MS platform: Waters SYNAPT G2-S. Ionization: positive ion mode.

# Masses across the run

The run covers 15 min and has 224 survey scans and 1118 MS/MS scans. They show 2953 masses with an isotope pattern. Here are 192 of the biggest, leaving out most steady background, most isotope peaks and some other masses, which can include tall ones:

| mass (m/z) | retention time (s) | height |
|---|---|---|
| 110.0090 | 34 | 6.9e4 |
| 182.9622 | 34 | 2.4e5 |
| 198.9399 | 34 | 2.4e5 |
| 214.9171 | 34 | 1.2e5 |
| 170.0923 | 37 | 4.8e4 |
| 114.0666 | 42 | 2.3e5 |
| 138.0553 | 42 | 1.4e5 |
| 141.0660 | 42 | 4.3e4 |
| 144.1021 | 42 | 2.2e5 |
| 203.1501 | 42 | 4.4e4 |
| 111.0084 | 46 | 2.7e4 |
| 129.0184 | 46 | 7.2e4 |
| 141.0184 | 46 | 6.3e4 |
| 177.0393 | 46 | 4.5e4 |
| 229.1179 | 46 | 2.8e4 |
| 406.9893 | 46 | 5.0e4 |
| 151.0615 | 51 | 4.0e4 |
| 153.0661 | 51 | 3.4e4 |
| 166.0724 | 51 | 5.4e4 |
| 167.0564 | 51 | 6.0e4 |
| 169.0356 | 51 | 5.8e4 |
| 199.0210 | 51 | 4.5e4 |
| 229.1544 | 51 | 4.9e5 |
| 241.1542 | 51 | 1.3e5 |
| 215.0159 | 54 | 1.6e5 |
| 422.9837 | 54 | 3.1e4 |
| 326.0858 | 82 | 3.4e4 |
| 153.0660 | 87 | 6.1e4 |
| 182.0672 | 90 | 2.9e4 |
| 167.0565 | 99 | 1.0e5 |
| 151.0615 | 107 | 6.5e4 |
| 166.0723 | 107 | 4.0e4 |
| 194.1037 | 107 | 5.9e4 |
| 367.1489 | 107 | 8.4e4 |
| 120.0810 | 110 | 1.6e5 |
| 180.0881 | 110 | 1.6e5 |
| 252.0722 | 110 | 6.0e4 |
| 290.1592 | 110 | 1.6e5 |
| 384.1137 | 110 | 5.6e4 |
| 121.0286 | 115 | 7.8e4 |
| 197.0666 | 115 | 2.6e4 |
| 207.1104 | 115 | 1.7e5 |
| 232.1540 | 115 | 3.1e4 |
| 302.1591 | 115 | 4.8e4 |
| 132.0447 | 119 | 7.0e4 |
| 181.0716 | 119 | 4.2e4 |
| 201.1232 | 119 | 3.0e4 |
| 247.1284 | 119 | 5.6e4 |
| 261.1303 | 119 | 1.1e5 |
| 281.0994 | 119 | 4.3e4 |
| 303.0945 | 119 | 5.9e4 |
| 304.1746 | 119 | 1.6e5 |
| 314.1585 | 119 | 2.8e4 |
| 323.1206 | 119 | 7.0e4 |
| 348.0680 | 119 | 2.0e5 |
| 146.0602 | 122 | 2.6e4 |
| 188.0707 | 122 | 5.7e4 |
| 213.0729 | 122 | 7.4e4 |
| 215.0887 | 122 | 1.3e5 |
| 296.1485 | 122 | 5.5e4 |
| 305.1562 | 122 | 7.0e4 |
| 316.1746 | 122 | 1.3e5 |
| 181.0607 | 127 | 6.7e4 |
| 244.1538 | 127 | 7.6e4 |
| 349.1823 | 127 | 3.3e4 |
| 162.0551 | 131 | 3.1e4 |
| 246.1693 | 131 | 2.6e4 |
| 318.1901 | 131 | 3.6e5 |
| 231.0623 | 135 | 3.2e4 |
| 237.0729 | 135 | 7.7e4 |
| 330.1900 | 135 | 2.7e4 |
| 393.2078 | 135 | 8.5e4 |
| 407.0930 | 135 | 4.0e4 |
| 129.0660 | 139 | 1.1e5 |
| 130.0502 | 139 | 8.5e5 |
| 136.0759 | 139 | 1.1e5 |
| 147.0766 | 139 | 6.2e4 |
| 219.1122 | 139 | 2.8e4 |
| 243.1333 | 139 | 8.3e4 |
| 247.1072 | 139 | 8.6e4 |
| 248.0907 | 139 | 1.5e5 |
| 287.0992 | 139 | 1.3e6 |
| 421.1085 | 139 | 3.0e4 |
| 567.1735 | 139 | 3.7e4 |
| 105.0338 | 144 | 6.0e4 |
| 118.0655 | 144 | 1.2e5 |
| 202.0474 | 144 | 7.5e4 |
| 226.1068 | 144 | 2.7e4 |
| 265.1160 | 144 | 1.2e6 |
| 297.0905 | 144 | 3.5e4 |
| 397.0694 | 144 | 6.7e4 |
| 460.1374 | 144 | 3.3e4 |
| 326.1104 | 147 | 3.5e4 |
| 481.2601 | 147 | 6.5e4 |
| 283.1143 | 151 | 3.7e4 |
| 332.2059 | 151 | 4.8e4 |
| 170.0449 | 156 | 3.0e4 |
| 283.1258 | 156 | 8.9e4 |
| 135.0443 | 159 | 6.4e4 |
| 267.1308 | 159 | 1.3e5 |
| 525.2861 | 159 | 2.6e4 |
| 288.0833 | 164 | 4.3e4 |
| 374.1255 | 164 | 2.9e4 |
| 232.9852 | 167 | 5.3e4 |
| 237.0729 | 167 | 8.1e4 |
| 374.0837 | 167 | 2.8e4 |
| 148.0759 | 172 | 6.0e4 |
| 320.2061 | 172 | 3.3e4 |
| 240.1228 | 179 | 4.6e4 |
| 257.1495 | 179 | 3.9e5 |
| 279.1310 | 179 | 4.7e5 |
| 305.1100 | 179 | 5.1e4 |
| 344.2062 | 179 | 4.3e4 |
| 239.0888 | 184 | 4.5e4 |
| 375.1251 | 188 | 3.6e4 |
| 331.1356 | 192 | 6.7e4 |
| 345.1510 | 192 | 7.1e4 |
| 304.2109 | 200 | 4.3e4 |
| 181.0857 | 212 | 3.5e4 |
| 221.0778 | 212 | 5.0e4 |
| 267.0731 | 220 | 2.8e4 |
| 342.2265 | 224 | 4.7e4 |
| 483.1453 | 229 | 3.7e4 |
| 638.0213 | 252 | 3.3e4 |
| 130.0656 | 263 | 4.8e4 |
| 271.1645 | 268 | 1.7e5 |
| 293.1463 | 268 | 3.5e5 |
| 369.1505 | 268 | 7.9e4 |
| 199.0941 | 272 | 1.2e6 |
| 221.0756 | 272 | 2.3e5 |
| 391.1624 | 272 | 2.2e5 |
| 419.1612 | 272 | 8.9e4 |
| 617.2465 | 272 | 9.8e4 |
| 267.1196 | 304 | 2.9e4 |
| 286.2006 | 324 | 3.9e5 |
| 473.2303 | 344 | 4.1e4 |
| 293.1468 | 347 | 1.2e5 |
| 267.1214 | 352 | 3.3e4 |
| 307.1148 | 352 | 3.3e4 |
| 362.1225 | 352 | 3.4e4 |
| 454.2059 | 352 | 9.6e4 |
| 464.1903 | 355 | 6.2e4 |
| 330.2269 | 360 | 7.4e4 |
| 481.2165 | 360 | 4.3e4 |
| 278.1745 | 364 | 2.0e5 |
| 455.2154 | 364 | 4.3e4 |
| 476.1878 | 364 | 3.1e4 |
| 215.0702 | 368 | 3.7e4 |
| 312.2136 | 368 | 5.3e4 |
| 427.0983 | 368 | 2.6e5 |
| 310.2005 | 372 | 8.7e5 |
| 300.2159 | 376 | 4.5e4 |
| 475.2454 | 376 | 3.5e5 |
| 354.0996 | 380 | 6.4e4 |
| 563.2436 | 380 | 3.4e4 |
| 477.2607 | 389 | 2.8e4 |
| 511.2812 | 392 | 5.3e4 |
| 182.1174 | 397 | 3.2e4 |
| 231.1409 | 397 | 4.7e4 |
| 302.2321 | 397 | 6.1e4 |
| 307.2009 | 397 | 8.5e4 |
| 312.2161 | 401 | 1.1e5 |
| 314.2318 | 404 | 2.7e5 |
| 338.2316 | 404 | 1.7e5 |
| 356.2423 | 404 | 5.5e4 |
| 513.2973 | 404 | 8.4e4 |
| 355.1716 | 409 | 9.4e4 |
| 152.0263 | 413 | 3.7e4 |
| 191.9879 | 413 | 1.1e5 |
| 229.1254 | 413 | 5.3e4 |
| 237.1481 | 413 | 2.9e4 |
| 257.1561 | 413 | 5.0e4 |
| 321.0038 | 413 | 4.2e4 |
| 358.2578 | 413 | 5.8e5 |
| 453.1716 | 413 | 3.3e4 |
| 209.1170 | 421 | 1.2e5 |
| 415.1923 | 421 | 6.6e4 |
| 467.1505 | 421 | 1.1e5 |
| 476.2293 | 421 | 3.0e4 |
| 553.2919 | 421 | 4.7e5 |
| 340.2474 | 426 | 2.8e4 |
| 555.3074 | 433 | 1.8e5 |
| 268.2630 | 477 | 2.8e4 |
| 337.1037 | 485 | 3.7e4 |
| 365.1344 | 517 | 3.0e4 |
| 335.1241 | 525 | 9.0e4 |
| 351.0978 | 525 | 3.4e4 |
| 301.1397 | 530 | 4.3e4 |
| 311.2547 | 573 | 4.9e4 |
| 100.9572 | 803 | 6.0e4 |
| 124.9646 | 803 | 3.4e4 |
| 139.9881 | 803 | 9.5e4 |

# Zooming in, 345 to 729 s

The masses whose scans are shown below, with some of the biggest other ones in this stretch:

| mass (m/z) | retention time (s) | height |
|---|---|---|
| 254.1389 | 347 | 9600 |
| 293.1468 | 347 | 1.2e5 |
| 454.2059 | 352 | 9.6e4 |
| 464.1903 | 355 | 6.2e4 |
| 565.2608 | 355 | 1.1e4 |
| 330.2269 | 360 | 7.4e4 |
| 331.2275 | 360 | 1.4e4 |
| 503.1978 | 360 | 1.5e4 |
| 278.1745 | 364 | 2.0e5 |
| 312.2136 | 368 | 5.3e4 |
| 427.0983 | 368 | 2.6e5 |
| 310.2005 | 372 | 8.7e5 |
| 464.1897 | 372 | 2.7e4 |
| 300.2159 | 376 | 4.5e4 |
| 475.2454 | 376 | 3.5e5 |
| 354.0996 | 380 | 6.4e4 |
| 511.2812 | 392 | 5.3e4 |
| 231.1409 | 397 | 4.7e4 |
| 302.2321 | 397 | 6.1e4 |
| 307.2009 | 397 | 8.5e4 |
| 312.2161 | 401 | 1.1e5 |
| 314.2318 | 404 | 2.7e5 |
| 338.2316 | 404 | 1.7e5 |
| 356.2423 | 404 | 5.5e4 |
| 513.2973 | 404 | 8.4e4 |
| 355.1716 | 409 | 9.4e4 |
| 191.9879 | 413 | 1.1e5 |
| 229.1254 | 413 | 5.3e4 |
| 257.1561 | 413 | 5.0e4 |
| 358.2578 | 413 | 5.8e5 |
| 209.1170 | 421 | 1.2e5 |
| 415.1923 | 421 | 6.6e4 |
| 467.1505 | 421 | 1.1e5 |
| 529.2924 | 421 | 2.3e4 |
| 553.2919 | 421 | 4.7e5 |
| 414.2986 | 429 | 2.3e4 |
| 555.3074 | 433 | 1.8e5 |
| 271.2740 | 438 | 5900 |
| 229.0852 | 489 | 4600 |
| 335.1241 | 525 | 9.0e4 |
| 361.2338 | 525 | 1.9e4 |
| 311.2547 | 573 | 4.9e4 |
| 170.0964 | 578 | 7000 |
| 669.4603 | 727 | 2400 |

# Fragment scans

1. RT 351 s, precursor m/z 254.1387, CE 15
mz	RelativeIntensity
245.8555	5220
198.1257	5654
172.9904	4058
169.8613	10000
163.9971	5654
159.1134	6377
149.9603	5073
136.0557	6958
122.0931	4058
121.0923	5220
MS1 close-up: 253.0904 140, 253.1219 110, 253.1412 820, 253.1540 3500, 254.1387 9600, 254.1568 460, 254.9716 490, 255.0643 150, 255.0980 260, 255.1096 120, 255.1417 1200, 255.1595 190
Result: Best ion formula, uncertain: C13H20NO4+. Another ion of the same compound would help confirm this. Much of the strong signal is not assigned to this ion.

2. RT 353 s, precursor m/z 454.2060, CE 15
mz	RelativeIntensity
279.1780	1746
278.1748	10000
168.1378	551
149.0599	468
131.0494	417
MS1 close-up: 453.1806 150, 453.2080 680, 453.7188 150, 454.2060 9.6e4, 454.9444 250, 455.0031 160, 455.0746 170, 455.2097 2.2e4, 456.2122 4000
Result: C22H32NO9+; most likely C22H31NO9 as [M+H]+. No structure assigned.
Peak formulas, by exact mass:
- 131.0494 = C9H7O+
- 149.0599 = C9H9O2+
- 168.1378 = C10H18NO+
- 278.1748 = C16H24NO3+
Candidates for C22H31NO9 [M+H]+, with the chance of each:
- 8% O=C(O)C1OC(Oc2cc(CCCCC(=O)N3CCCCC3)ccc2O)C(O)C(O)C1O (in silico)
- 8% O=C(O)C1OC(Oc2ccc(CCCCC(=O)N3CCCCC3)cc2O)C(O)C(O)C1O (in silico)
- 84% something else

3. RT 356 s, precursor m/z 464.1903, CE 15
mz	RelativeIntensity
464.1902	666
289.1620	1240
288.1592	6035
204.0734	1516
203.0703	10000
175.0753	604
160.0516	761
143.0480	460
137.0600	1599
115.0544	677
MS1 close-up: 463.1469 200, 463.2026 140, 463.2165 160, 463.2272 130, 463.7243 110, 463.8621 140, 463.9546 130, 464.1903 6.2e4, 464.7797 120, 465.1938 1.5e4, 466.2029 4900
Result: C23H30NO9+; most likely C23H29NO9 as [M+H]+. No structure assigned.
Peak formulas, by exact mass:
- 115.0544 = C9H7+
- 137.0600 = C8H9O2+
- 143.0480 = C10H7O+
- 175.0753 = C11H11O2+
- 203.0703 = C12H11O3+
- 288.1592 = C17H22NO3+
- 464.1902 = C23H30NO9+ precursor
Candidates for C23H29NO9 [M+H]+, with the chance of each:
- 21% COc1cc(C=CC=CC(=O)N2CCCCC2)ccc1OC1OC(C(=O)O)C(O)C(O)C1O (in silico)
- 3% COc1ccc(C=CC=CC(=O)N2CCCCC2)cc1OC1OC(C(=O)O)C(O)C(O)C1O (in silico)
- 76% something else

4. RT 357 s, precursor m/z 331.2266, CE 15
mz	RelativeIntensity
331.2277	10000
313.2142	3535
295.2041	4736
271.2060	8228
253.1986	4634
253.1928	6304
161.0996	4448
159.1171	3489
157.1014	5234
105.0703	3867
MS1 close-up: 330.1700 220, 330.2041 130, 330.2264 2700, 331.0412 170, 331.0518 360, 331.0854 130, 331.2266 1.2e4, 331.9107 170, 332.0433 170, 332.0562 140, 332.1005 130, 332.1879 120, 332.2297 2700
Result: Ion formula C21H31O3+; adduct and structure open.
Peak formulas, by exact mass:
- 105.0703 = C8H9+
- 157.1014 = C12H13+
- 159.1171 = C12H15+
- 271.2060 = C19H27O+ (loss of C2H4O2)
- 295.2041 = C21H27O+ (loss of 2 H2O)
- 313.2142 = C21H29O2+ (loss of H2O)
- 331.2277 = C21H31O3+ precursor

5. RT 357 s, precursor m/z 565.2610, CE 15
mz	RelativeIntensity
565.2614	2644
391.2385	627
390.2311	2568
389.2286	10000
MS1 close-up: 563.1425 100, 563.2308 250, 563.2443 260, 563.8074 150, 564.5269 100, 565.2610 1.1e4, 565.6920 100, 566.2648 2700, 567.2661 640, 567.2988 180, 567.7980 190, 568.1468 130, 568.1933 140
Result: C27H42NaO11+; most likely C27H42O11 as [M+Na]+. No structure assigned.
Peak formulas, by exact mass:
- 389.2286 = C21H34NaO5+
- 565.2614 = C27H42NaO11+ precursor
Candidates for C27H42O11 [M+Na]+, with the chance of each:
- 21% Cortolone-3-glucuronide, CC12CC(OC3OC(C(=O)O)C(O)C(O)C3O)CCC1CCC1C2C(=O)CC2(C)C1CCC2(O)C(O)CO
- 11% CC12CCC(O)CC1CCC1C2C(O)CC2(C)C1CCC2(O)C(=O)COC1OC(C(=O)O)C(O)C(O)C1O
- 8% CC12CCC(OC3OC(C(=O)O)C(O)C(O)C3O)CC1CCC1C2C(O)CC2(C)C1CCC2(O)C(=O)CO
- 5% CC12CC(=O)C(OC3OC(C(=O)O)C(O)C(O)C3O)CC1CCC1C2C(O)CC2(C)C1CCC2(O)CCO
- 55% something else

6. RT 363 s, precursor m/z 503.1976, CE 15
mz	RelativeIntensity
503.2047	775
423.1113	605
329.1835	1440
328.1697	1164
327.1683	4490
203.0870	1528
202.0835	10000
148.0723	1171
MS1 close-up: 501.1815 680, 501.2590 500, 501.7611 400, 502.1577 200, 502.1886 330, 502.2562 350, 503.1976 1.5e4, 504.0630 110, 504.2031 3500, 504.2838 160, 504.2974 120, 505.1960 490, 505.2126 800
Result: Mass differences fit C6H8O6 to 327.1683. Candidate ion formulas, none certain: C30H28N2NaO4+, score 0.27.

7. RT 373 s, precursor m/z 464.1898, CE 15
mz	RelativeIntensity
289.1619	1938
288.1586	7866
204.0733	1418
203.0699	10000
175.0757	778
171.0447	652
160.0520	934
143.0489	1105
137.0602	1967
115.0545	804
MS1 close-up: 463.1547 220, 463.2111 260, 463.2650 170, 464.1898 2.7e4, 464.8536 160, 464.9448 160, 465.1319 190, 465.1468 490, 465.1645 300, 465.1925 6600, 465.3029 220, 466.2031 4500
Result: C23H30NO9+; most likely C23H29NO9 as [M+H]+. No structure assigned.
Peak formulas, by exact mass:
- 115.0545 = C9H7+
- 137.0602 = C8H9O2+
- 143.0489 = C10H7O+
- 171.0447 = C11H7O2+
- 175.0757 = C11H11O2+
- 203.0699 = C12H11O3+
- 288.1586 = C17H22NO3+
Candidates for C23H29NO9 [M+H]+, with the chance of each:
- 21% COc1cc(C=CC=CC(=O)N2CCCCC2)ccc1OC1OC(C(=O)O)C(O)C(O)C1O (in silico)
- 3% COc1ccc(C=CC=CC(=O)N2CCCCC2)cc1OC1OC(C(=O)O)C(O)C(O)C1O (in silico)
- 76% something else

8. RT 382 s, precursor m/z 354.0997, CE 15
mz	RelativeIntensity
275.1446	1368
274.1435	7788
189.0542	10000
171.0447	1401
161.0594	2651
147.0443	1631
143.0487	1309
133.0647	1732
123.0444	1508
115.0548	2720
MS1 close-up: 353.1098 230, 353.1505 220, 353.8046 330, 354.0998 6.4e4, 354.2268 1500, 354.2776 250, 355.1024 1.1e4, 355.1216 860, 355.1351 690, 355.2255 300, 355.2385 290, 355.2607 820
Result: C16H20NO6S+; most likely C16H19NO6S as [M+H]+. No structure assigned.
Peak formulas, by exact mass:
- 115.0548 = C9H7+
- 123.0444 = C7H7O2+
- 133.0647 = C9H9O+
- 143.0487 = C10H7O+
- 147.0443 = C9H7O2+
- 161.0594 = C10H9O2+
- 171.0447 = C11H7O2+
- 189.0542 = C11H9O3+
- 274.1435 = C16H20NO3+ (loss of SO3)
Candidates for C16H19NO6S [M+H]+, with the chance of each:
- 8% O=C(C=CC=Cc1ccc(O)c(OS(=O)(=O)O)c1)N1CCCCC1 (in silico)
- 7% O=C(C=CC=Cc1ccc(OS(=O)(=O)O)c(O)c1)N1CCCCC1 (in silico)
- 85% something else

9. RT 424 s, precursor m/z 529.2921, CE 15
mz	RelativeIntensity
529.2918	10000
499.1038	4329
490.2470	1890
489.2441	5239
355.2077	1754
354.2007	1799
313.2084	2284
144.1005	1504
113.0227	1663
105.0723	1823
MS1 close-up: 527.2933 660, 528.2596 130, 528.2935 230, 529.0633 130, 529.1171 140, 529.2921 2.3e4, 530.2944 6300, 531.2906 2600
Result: Unassigned.

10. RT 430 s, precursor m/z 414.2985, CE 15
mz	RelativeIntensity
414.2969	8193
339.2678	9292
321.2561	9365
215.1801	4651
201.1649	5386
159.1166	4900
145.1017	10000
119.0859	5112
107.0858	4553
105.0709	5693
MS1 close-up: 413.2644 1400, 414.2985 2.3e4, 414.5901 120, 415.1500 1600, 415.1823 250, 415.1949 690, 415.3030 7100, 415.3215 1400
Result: Ion formula C26H40NO3+; adduct and structure open. Class: Steroids and steroid derivatives.
Peak formulas, by exact mass:
- 105.0709 = C8H9+
- 107.0858 = C8H11+
- 119.0859 = C9H11+
- 145.1017 = C11H13+
- 159.1166 = C12H15+
- 201.1649 = C15H21+
- 215.1801 = C16H23+
- 321.2561 = C24H33+ (loss of C2H7NO3)
- 339.2678 = C24H35O+ (loss of C2H5NO2)
- 414.2969 = C26H40NO3+ precursor

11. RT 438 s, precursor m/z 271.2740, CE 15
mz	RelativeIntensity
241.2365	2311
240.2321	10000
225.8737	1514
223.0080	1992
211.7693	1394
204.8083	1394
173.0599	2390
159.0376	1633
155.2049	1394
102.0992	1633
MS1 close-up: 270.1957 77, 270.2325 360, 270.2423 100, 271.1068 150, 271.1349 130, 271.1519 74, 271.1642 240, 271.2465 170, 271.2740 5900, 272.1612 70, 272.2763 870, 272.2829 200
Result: Best ion formula, uncertain: C16H35N2O+. Another ion of the same compound would help confirm this. Much of the strong signal is not assigned to this ion.

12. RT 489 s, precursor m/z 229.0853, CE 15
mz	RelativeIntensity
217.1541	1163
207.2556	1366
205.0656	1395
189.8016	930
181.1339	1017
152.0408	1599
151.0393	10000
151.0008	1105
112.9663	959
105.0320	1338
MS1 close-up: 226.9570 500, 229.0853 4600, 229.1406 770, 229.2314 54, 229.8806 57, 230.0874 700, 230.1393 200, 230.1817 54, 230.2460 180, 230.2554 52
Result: Ion formula C14H13O3+; adduct and structure open.
Peak formulas, by exact mass:
- 151.0393 = C8H7O3+ (loss of C6H6)
Candidates for C14H12O3 [M+H]+, with the chance of each:
- 32% oxybenzone, COc1ccc(C(=O)c2ccccc2)c(O)c1
- 3% (2-hydroxy-5-methoxyphenyl)-phenylmethanone, COc1ccc(O)c(C(=O)c2ccccc2)c1
- 65% something else

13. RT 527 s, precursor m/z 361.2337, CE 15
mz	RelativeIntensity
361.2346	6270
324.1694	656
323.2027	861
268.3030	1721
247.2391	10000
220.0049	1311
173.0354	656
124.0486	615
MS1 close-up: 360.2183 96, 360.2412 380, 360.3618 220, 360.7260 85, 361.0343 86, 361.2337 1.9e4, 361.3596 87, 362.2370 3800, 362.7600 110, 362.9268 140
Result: Candidate ion formulas, none certain: C17H33N2O6+, score 0.09.

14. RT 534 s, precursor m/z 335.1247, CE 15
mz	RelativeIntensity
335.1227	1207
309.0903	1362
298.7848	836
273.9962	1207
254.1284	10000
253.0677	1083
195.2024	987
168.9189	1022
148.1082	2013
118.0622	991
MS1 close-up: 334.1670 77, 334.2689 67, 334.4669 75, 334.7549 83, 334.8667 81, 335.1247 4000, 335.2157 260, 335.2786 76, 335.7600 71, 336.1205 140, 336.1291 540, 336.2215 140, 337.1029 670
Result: Candidate ion formulas, none certain: C14H24O7P+, score 0.22; C16H19N2O6+, score 0.16.

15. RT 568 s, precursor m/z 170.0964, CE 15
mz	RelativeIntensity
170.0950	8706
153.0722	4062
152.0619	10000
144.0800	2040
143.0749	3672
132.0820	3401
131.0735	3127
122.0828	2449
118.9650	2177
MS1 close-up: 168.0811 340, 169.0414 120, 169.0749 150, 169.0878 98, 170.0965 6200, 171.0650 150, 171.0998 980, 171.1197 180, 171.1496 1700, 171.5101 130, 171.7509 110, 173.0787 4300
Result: Ion formula C12H12N+; adduct and structure open.
Peak formulas, by exact mass:
- 132.0820 = C9H10N+ (loss of C3H2)
- 144.0800 = C10H10N+ (loss of C2H2)
- 170.0950 = C12H12N+ precursor

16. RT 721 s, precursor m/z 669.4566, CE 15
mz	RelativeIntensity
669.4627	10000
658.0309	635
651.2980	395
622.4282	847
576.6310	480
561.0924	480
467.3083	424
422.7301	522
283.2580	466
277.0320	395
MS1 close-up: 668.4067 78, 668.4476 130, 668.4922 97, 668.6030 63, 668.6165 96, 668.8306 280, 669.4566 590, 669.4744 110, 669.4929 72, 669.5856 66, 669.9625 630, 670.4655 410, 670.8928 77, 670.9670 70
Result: Likely multiply charged ion. Another ion of the same compound would help confirm this. The spectrum may be mixed.

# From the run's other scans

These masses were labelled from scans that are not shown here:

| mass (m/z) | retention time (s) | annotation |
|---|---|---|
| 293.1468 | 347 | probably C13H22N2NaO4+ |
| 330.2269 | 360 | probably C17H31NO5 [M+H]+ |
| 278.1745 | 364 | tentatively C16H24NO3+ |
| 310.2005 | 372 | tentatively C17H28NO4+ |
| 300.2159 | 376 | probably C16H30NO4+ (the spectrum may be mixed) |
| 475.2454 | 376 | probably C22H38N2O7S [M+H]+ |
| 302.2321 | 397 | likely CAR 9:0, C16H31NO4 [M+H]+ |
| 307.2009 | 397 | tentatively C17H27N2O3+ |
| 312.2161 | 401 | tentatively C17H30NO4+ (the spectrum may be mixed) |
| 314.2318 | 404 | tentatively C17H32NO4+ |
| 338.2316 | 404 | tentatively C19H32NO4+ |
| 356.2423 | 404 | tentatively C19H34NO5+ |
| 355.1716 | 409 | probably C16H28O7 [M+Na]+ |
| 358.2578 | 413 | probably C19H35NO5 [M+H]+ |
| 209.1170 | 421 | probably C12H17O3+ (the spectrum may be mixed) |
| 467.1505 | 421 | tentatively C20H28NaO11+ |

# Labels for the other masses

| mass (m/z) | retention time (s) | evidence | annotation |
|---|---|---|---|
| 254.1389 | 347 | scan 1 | tentatively C13H20NO4+ (the spectrum may be mixed) |
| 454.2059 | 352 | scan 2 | probably C22H31NO9 [M+H]+ |
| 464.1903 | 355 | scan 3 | probably C23H29NO9 [M+H]+ |
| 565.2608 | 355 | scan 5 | probably C27H42O11 [M+Na]+ |
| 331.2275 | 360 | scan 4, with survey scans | probably an isotope peak of 330.2269, and not the ion that its scan alone suggests |
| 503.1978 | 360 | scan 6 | unassigned |
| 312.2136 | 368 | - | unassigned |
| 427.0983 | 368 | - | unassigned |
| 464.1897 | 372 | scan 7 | probably C23H29NO9 [M+H]+ |
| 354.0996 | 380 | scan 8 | probably C16H19NO6S [M+H]+ |
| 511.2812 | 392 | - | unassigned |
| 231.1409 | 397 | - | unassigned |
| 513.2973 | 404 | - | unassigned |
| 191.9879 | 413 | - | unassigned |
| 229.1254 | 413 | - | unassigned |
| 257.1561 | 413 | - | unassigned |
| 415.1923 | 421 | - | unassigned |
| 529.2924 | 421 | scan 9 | unassigned |
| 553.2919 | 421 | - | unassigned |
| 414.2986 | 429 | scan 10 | C26H40NO3+ |
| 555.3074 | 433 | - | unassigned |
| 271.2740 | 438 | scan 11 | tentatively C16H35N2O+ (the spectrum may be mixed) |
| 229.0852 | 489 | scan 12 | C14H13O3+ |
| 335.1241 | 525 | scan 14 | unassigned |
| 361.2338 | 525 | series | probably an ethoxylated polymer, one of a series 44.026 Da apart in neutral mass |
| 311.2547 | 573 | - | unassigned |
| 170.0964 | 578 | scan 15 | C12H12N+ |
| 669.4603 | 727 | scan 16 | probably a multiply charged ion |